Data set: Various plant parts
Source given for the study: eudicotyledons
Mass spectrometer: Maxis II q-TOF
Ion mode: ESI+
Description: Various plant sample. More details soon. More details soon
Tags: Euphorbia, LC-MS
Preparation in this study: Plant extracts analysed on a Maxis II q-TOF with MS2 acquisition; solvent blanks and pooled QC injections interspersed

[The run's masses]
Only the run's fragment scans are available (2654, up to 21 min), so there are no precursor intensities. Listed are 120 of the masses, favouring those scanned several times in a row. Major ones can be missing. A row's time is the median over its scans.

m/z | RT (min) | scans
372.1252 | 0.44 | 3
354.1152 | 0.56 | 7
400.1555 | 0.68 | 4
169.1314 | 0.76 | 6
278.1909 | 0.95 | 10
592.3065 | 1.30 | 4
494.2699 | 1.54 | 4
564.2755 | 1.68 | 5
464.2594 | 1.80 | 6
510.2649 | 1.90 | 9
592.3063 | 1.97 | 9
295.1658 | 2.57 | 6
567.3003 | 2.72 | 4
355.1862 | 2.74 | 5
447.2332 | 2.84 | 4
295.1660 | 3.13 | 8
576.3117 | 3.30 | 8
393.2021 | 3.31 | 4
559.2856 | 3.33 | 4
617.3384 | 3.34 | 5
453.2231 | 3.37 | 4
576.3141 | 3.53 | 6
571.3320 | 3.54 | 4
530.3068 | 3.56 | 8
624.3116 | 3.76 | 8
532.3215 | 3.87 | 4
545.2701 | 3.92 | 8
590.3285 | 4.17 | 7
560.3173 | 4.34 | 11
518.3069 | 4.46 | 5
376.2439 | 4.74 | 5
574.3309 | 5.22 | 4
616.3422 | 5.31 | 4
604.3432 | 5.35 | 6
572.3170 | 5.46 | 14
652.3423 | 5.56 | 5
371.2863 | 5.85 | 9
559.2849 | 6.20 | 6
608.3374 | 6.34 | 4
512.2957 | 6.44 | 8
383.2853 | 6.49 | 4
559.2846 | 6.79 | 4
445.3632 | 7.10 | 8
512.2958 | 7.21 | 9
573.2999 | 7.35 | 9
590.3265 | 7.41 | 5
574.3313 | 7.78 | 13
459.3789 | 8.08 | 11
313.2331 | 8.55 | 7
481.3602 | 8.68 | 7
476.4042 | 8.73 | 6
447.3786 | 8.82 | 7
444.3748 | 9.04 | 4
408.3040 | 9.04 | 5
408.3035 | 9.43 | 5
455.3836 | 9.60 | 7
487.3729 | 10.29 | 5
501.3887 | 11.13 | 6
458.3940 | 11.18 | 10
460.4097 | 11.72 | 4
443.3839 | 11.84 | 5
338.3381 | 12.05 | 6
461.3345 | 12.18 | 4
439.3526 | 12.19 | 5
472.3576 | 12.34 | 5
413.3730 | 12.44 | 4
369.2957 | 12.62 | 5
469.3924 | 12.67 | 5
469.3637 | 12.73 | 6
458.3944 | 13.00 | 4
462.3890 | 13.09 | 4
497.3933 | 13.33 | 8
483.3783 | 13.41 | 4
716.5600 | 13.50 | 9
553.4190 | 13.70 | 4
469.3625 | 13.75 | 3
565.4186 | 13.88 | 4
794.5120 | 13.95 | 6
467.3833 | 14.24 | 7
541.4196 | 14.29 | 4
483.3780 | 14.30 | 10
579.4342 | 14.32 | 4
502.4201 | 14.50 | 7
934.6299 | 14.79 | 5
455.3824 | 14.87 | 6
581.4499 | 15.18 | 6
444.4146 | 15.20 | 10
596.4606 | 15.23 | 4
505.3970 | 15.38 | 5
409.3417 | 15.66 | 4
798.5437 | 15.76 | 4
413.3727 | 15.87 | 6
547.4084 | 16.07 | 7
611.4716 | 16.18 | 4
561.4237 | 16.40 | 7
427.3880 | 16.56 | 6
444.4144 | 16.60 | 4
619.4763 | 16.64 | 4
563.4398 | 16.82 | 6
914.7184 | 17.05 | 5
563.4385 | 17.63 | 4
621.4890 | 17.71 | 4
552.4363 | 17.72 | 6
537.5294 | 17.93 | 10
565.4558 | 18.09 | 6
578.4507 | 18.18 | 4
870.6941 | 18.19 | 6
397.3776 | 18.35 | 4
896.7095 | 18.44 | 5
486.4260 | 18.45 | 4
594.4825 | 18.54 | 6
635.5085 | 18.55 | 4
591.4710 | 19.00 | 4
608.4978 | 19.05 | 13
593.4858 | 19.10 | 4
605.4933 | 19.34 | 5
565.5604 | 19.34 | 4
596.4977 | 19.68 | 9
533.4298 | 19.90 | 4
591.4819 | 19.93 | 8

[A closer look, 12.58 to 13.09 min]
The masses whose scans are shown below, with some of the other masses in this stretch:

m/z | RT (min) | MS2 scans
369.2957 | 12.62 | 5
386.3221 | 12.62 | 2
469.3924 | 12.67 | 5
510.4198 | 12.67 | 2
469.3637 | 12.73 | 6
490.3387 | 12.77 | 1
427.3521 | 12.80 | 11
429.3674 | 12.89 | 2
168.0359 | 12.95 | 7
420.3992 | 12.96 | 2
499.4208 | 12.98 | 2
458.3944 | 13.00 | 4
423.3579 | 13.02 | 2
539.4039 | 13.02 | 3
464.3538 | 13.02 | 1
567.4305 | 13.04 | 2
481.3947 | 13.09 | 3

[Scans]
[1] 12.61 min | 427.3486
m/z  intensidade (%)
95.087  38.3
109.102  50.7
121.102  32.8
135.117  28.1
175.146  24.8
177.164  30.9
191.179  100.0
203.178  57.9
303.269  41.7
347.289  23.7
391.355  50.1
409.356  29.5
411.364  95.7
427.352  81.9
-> Tentative composition C24H47N2O4+. Another ion of the same compound would help confirm this.
Fragment ions:
m/z 95.087 C7H11+
m/z 109.102 C8H13+
m/z 177.164 C13H21+
m/z 203.178 C15H23+
m/z 303.269 C21H35O+
m/z 347.289 C18H39N2O4+ (loss of C6H8)
m/z 427.352 precursor

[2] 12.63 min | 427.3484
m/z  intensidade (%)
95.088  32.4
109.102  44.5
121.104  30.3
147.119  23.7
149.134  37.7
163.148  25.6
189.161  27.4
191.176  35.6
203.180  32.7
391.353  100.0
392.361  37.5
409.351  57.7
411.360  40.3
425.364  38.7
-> Tentative composition C24H47N2O4+. Another ion of the same compound would help confirm this.

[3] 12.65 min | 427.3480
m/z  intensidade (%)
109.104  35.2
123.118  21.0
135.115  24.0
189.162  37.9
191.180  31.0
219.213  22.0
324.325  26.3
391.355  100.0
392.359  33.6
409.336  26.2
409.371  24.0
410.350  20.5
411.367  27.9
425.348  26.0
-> Tentative composition C24H47N2O4+. Another ion of the same compound would help confirm this.

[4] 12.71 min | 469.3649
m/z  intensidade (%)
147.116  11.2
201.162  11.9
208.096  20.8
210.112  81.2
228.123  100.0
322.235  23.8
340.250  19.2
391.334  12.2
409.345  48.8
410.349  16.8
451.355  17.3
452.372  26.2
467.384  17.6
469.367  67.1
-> Tentative composition C31H49O3+. A better scan would help confirm this. Some main peaks are unassigned, so the spectrum may be mixed.

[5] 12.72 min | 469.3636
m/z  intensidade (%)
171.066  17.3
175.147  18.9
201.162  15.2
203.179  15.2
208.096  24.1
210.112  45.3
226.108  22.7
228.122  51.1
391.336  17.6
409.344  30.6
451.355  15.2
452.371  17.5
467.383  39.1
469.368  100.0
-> Tentative composition C31H49O3+. A better scan would help confirm this.

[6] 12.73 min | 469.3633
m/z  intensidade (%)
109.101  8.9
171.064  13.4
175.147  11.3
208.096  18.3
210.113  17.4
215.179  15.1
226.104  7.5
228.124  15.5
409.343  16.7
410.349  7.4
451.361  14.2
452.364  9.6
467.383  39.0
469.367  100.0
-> Tentative composition C31H49O3+. A better scan would help confirm this.
Fragment ions:
m/z 109.101 C8H13+
m/z 215.179 C16H23+
m/z 409.343 C29H45O+ (loss of C2H4O2)
m/z 451.361 C31H47O2+ (loss of H2O)
m/z 469.367 precursor

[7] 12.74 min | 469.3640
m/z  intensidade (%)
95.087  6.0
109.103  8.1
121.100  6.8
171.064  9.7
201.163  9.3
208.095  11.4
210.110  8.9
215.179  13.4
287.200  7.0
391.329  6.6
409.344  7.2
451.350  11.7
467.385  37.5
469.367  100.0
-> Tentative composition C31H49O3+. A better scan would help confirm this.

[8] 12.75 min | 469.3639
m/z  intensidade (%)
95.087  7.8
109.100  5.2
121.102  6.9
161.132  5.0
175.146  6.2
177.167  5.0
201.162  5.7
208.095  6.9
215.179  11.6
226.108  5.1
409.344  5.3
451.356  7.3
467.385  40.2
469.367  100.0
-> Tentative composition C31H49O3+. A better scan would help confirm this.
Fragment ions:
m/z 95.087 C7H11+
m/z 109.100 C8H13+
m/z 201.162 C15H21+
m/z 215.179 C16H23+
m/z 409.344 C29H45O+ (loss of C2H4O2)
m/z 451.356 C31H47O2+ (loss of H2O)
m/z 469.367 precursor

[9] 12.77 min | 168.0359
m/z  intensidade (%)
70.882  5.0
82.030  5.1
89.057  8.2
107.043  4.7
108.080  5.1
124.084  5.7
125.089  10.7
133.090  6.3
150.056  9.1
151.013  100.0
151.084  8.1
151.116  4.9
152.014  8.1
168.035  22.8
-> Formula candidates: C4H7N3NaO3+, score 0.10.

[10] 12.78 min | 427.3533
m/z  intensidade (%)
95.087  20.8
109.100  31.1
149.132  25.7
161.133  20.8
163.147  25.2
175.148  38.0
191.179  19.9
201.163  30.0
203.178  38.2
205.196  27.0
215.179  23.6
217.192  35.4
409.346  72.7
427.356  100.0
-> Likely formula C29H46O2 ([M+H]+, ion C29H47O2+).
Fragment ions:
m/z 95.087 C7H11+
m/z 109.100 C8H13+
m/z 201.163 C15H21+
m/z 203.178 C15H23+
m/z 205.196 C15H25+
m/z 215.179 C16H23+
m/z 217.192 C16H25+
m/z 409.346 C29H45O+ (loss of H2O)
m/z 427.356 precursor

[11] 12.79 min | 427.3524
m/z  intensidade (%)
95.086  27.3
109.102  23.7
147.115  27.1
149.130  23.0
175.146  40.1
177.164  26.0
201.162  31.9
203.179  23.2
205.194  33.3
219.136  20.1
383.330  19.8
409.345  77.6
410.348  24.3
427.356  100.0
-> Likely formula C29H46O2 ([M+H]+, ion C29H47O2+). A better scan would help confirm this.
Fragment ions:
m/z 95.086 C7H11+
m/z 109.102 C8H13+
m/z 147.115 C11H15+
m/z 177.164 C13H21+
m/z 201.162 C15H21+
m/z 203.179 C15H23+
m/z 205.194 C15H25+
m/z 219.136 C14H19O2+
m/z 383.330 C27H43O+ (loss of C2H4O)
m/z 409.345 C29H45O+ (loss of H2O)
m/z 427.356 precursor

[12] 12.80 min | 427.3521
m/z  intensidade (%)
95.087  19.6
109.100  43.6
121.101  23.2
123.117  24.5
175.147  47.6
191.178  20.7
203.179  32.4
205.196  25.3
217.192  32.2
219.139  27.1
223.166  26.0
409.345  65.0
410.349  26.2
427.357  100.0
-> Likely formula C29H46O2 ([M+H]+, ion C29H47O2+).
Fragment ions:
m/z 95.087 C7H11+
m/z 109.100 C8H13+
m/z 203.179 C15H23+
m/z 205.196 C15H25+
m/z 217.192 C16H25+
m/z 219.139 C14H19O2+
m/z 409.345 C29H45O+ (loss of H2O)
m/z 427.357 precursor

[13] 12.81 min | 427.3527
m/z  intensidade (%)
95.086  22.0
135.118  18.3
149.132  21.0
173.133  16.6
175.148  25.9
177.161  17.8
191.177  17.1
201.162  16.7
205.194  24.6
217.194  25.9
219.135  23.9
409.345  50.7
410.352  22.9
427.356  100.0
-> Tentative composition C29H47O2+.
Fragment ions:
m/z 95.086 C7H11+
m/z 173.133 C13H17+
m/z 201.162 C15H21+
m/z 205.194 C15H25+
m/z 217.194 C16H25+
m/z 219.135 C14H19O2+
m/z 409.345 C29H45O+ (loss of H2O)
m/z 427.356 precursor

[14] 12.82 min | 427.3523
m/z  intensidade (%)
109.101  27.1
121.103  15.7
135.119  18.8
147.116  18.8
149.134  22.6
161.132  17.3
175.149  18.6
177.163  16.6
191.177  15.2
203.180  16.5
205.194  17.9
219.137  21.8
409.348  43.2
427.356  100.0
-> Likely formula C29H46O2 ([M+H]+, ion C29H47O2+). A better scan would help confirm this.
Fragment ions:
m/z 109.101 C8H13+
m/z 147.116 C11H15+
m/z 177.163 C13H21+
m/z 203.180 C15H23+
m/z 205.194 C15H25+
m/z 219.137 C14H19O2+
m/z 409.348 C29H45O+ (loss of H2O)
m/z 427.356 precursor

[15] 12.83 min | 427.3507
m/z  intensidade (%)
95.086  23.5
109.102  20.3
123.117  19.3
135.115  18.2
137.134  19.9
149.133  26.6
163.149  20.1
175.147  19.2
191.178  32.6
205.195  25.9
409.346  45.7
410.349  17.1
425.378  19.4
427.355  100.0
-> Low-mass fragments fit 109.102 C8H13+, 95.086 C7H11+. Formula candidates: C24H47N2O4+, score 0.27.

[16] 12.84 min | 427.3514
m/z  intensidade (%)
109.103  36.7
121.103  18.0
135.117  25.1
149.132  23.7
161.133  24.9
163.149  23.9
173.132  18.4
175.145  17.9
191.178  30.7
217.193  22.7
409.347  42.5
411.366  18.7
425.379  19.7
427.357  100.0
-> Tentative composition C29H47O2+. A better scan would help confirm this.
Fragment ions:
m/z 109.103 C8H13+
m/z 173.132 C13H17+
m/z 217.193 C16H25+
m/z 409.347 C29H45O+ (loss of H2O)
m/z 427.357 precursor
Ranked candidates for C29H46O2 [M+H]+:
CC(C)=CCCC(C)C1CCC2C3=C(CCC21C)C1(C)CCC(O)C(C)(C=O)C1CC3, p=0.13
CC1(C)CCC2(O)CCC3(C)C(=CCC4C5(C)CCC(=O)C(C)(C)C5CCC43C)C2C1, p=0.05
none of these, p=0.82

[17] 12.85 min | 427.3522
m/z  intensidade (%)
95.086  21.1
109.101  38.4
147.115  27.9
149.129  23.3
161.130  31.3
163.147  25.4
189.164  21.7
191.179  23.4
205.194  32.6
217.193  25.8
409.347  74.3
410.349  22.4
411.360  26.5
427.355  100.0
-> Tentative composition C29H47O2+. A better scan would help confirm this.
Fragment ions:
m/z 95.086 C7H11+
m/z 109.101 C8H13+
m/z 189.164 C14H21+
m/z 205.194 C15H25+
m/z 217.193 C16H25+
m/z 409.347 C29H45O+ (loss of H2O)
m/z 427.355 precursor
Ranked candidates for C29H46O2 [M+H]+:
CC(C)=CCCC(C)C1CCC2C3=C(CCC21C)C1(C)CCC(O)C(C)(C=O)C1CC3, p=0.13
CC1(C)CCC2(O)CCC3(C)C(=CCC4C5(C)CCC(=O)C(C)(C)C5CCC43C)C2C1, p=0.05
none of these, p=0.82

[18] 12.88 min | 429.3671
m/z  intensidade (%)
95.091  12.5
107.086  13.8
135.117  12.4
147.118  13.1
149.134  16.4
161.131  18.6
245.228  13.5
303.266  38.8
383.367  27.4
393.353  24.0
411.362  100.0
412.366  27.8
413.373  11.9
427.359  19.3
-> Ion formula C29H49O2+; adduct and structure open. A better scan would help confirm this.
Fragment ions:
m/z 107.086 C8H11+
m/z 147.118 C11H15+
m/z 245.228 C18H29+
m/z 303.266 C21H35O+
m/z 383.367 C28H47+ (loss of CH2O2)
m/z 393.353 C29H45+ (loss of 2 H2O)
m/z 411.362 C29H47O+ (loss of H2O)

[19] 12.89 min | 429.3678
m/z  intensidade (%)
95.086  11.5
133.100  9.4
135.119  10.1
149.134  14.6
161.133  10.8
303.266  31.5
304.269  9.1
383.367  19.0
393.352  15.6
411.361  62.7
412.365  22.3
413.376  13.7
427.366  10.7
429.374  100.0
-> Ion formula C29H49O2+; adduct and structure open. A better scan would help confirm this.
Fragment ions:
m/z 95.086 C7H11+
m/z 133.100 C10H13+
m/z 303.266 C21H35O+
m/z 383.367 C28H47+ (loss of CH2O2)
m/z 393.352 C29H45+ (loss of 2 H2O)
m/z 411.361 C29H47O+ (loss of H2O)
m/z 429.374 precursor

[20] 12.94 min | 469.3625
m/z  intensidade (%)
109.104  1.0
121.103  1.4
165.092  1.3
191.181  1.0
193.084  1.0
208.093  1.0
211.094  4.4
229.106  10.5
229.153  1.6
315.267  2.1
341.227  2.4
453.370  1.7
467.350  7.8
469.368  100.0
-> Tentative composition C31H49O3+. A better scan would help confirm this.

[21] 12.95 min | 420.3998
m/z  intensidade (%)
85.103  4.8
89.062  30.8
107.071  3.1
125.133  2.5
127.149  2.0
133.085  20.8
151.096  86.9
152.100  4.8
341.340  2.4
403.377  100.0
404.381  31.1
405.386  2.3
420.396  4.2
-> Likely formula C24H50O4 ([M+NH4]+, ion C24H54NO4+). A better scan would help confirm this.
Fragment ions:
m/z 151.096 C6H15O4+
m/z 403.377 C24H51O4+ (loss of NH3)
Ranked candidates for C24H50O4 [M+NH4]+:
2-[2-(2-octadecoxyethoxy)ethoxy]ethanol, CCCCCCCCCCCCCCCCCCOCCOCCOCCO, p=0.41
none of these, p=0.59

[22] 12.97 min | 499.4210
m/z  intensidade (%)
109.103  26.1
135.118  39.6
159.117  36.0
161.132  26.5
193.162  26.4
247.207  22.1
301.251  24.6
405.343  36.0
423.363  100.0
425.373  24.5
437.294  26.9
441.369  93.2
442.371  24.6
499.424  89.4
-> Tentative composition C32H55N2O2+. Another ion of the same compound would help confirm this.
Fragment ions:
m/z 109.103 C8H13+
m/z 159.117 C12H15+
m/z 247.207 C17H27O+
m/z 301.251 C21H33O+
m/z 405.343 C25H45N2O2+ (loss of C7H10)
m/z 423.363 C30H47O+ (loss of C2H8N2O)
m/z 425.373 C30H49O+ (loss of C2H6N2O)
m/z 441.369 C30H49O2+ (loss of C2H6N2)
m/z 499.424 precursor

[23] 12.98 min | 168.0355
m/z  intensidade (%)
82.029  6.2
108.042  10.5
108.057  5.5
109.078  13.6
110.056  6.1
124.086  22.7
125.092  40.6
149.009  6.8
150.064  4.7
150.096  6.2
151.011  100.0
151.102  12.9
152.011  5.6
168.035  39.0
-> Tentative composition C4H7N3NaO3+.

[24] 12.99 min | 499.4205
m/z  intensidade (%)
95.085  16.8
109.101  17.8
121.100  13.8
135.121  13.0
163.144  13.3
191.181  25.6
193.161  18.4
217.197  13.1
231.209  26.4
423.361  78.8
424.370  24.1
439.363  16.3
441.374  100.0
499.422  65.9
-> Tentative composition C32H55N2O2+. Another ion of the same compound would help confirm this.
Fragment ions:
m/z 95.085 C7H11+
m/z 109.101 C8H13+
m/z 217.197 C16H25+
m/z 231.209 C17H27+
m/z 423.361 C30H47O+ (loss of C2H8N2O)
m/z 439.363 C29H47N2O+ (loss of C3H8O)
m/z 441.374 C30H49O2+ (loss of C2H6N2)
m/z 499.422 precursor

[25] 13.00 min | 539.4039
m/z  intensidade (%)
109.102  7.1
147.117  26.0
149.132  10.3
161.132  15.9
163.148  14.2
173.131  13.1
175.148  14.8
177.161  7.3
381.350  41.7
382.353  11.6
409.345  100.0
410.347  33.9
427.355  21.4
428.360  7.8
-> Likely formula C33H56O4 ([M+Na]+, ion C33H56NaO4+). Another ion of the same compound would help confirm this.
Fragment ions:
m/z 109.102 C8H13+
m/z 147.117 C11H15+

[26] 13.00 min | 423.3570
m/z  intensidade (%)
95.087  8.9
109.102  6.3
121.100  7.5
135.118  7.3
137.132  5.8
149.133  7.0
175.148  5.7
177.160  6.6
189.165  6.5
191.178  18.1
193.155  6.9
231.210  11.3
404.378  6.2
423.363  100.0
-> Ion formula C30H47O+; adduct and structure open. A better scan would help confirm this.
Fragment ions:
m/z 95.087 C7H11+
m/z 109.102 C8H13+
m/z 137.132 C10H17+
m/z 189.165 C14H21+
m/z 231.210 C17H27+
m/z 423.363 precursor

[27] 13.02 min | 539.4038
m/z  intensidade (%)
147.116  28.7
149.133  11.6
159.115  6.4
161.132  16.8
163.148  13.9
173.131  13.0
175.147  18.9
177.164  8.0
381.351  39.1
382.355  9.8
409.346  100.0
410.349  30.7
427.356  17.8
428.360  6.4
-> Likely formula C33H56O4 ([M+Na]+, ion C33H56NaO4+). Another ion of the same compound would help confirm this.
Fragment ions:
m/z 147.116 C11H15+
m/z 177.164 C13H21+

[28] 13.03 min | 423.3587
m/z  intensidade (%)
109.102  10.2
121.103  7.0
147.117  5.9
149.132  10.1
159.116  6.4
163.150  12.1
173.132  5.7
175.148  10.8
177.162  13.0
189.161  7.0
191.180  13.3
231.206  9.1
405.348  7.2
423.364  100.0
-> Ion formula C30H47O+; adduct and structure open. A better scan would help confirm this.
Fragment ions:
m/z 109.102 C8H13+
m/z 147.117 C11H15+
m/z 159.116 C12H15+
m/z 173.132 C13H17+
m/z 177.162 C13H21+
m/z 405.348 C30H45+ (loss of H2O)
m/z 423.364 precursor

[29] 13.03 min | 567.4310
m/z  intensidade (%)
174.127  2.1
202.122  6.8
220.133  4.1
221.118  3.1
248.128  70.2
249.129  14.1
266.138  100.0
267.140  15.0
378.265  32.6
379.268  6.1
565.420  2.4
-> Likely formula C32H55NO6 ([M+NH4]+, ion C32H59N2O6+).
Fragment ions:
m/z 202.122 C13H16NO+
m/z 220.133 C13H18NO2+
m/z 248.128 C14H18NO3+
m/z 266.138 C14H20NO4+
m/z 378.265 C22H36NO4+

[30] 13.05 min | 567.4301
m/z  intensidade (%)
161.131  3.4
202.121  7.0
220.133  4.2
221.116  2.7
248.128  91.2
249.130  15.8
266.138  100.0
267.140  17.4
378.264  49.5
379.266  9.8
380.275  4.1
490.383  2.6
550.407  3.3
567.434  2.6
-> Likely formula C32H55NO6 ([M+NH4]+, ion C32H59N2O6+).
Fragment ions:
m/z 202.121 C13H16NO+
m/z 220.133 C13H18NO2+
m/z 248.128 C14H18NO3+
m/z 266.138 C14H20NO4+
m/z 378.264 C22H36NO4+
m/z 380.275 C22H38NO4+
m/z 567.434 precursor

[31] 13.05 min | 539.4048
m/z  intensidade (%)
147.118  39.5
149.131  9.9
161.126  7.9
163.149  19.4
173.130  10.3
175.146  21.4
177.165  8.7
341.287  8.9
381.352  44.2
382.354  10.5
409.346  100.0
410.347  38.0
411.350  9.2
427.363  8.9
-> Tentative composition C33H56NaO4+. Another ion of the same compound would help confirm this.
Fragment ions:
m/z 147.118 C11H15+
m/z 177.165 C13H21+
m/z 341.287 C24H37O+

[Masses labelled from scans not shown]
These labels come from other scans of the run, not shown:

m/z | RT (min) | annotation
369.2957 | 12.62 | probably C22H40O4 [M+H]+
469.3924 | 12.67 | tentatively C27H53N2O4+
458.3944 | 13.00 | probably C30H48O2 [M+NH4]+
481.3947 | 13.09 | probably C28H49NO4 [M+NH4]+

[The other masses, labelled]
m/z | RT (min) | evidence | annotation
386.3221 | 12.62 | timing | probably [M+NH4]+ of the molecule that gives 369.2957 (C22H40O4)
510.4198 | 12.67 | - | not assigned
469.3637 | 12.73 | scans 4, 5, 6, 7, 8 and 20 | tentatively C31H49O3+ (the spectrum may be mixed)
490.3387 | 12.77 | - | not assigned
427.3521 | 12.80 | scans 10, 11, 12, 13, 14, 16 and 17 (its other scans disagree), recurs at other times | probably C29H46O2 [M+H]+ (perhaps background, or a peak's tail)
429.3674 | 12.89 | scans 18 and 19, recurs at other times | probably C29H49O2+ (perhaps background, or a peak's tail)
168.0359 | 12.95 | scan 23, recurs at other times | tentatively C4H7N3NaO3+ (perhaps background, or a peak's tail)
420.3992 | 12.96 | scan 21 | probably C24H50O4 [M+NH4]+
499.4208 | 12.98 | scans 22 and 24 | tentatively C32H55N2O2+
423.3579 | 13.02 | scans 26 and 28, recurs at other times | probably C30H47O+ (perhaps background, or a peak's tail)
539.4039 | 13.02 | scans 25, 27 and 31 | probably C33H56O4 [M+Na]+
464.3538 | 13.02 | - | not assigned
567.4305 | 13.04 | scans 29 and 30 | probably C32H55NO6 [M+NH4]+

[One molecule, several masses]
- At 12.62 min, 2 masses probably come from one molecule, C22H40O4: 369.2957 [M+H]+ and 386.3221 [M+NH4]+.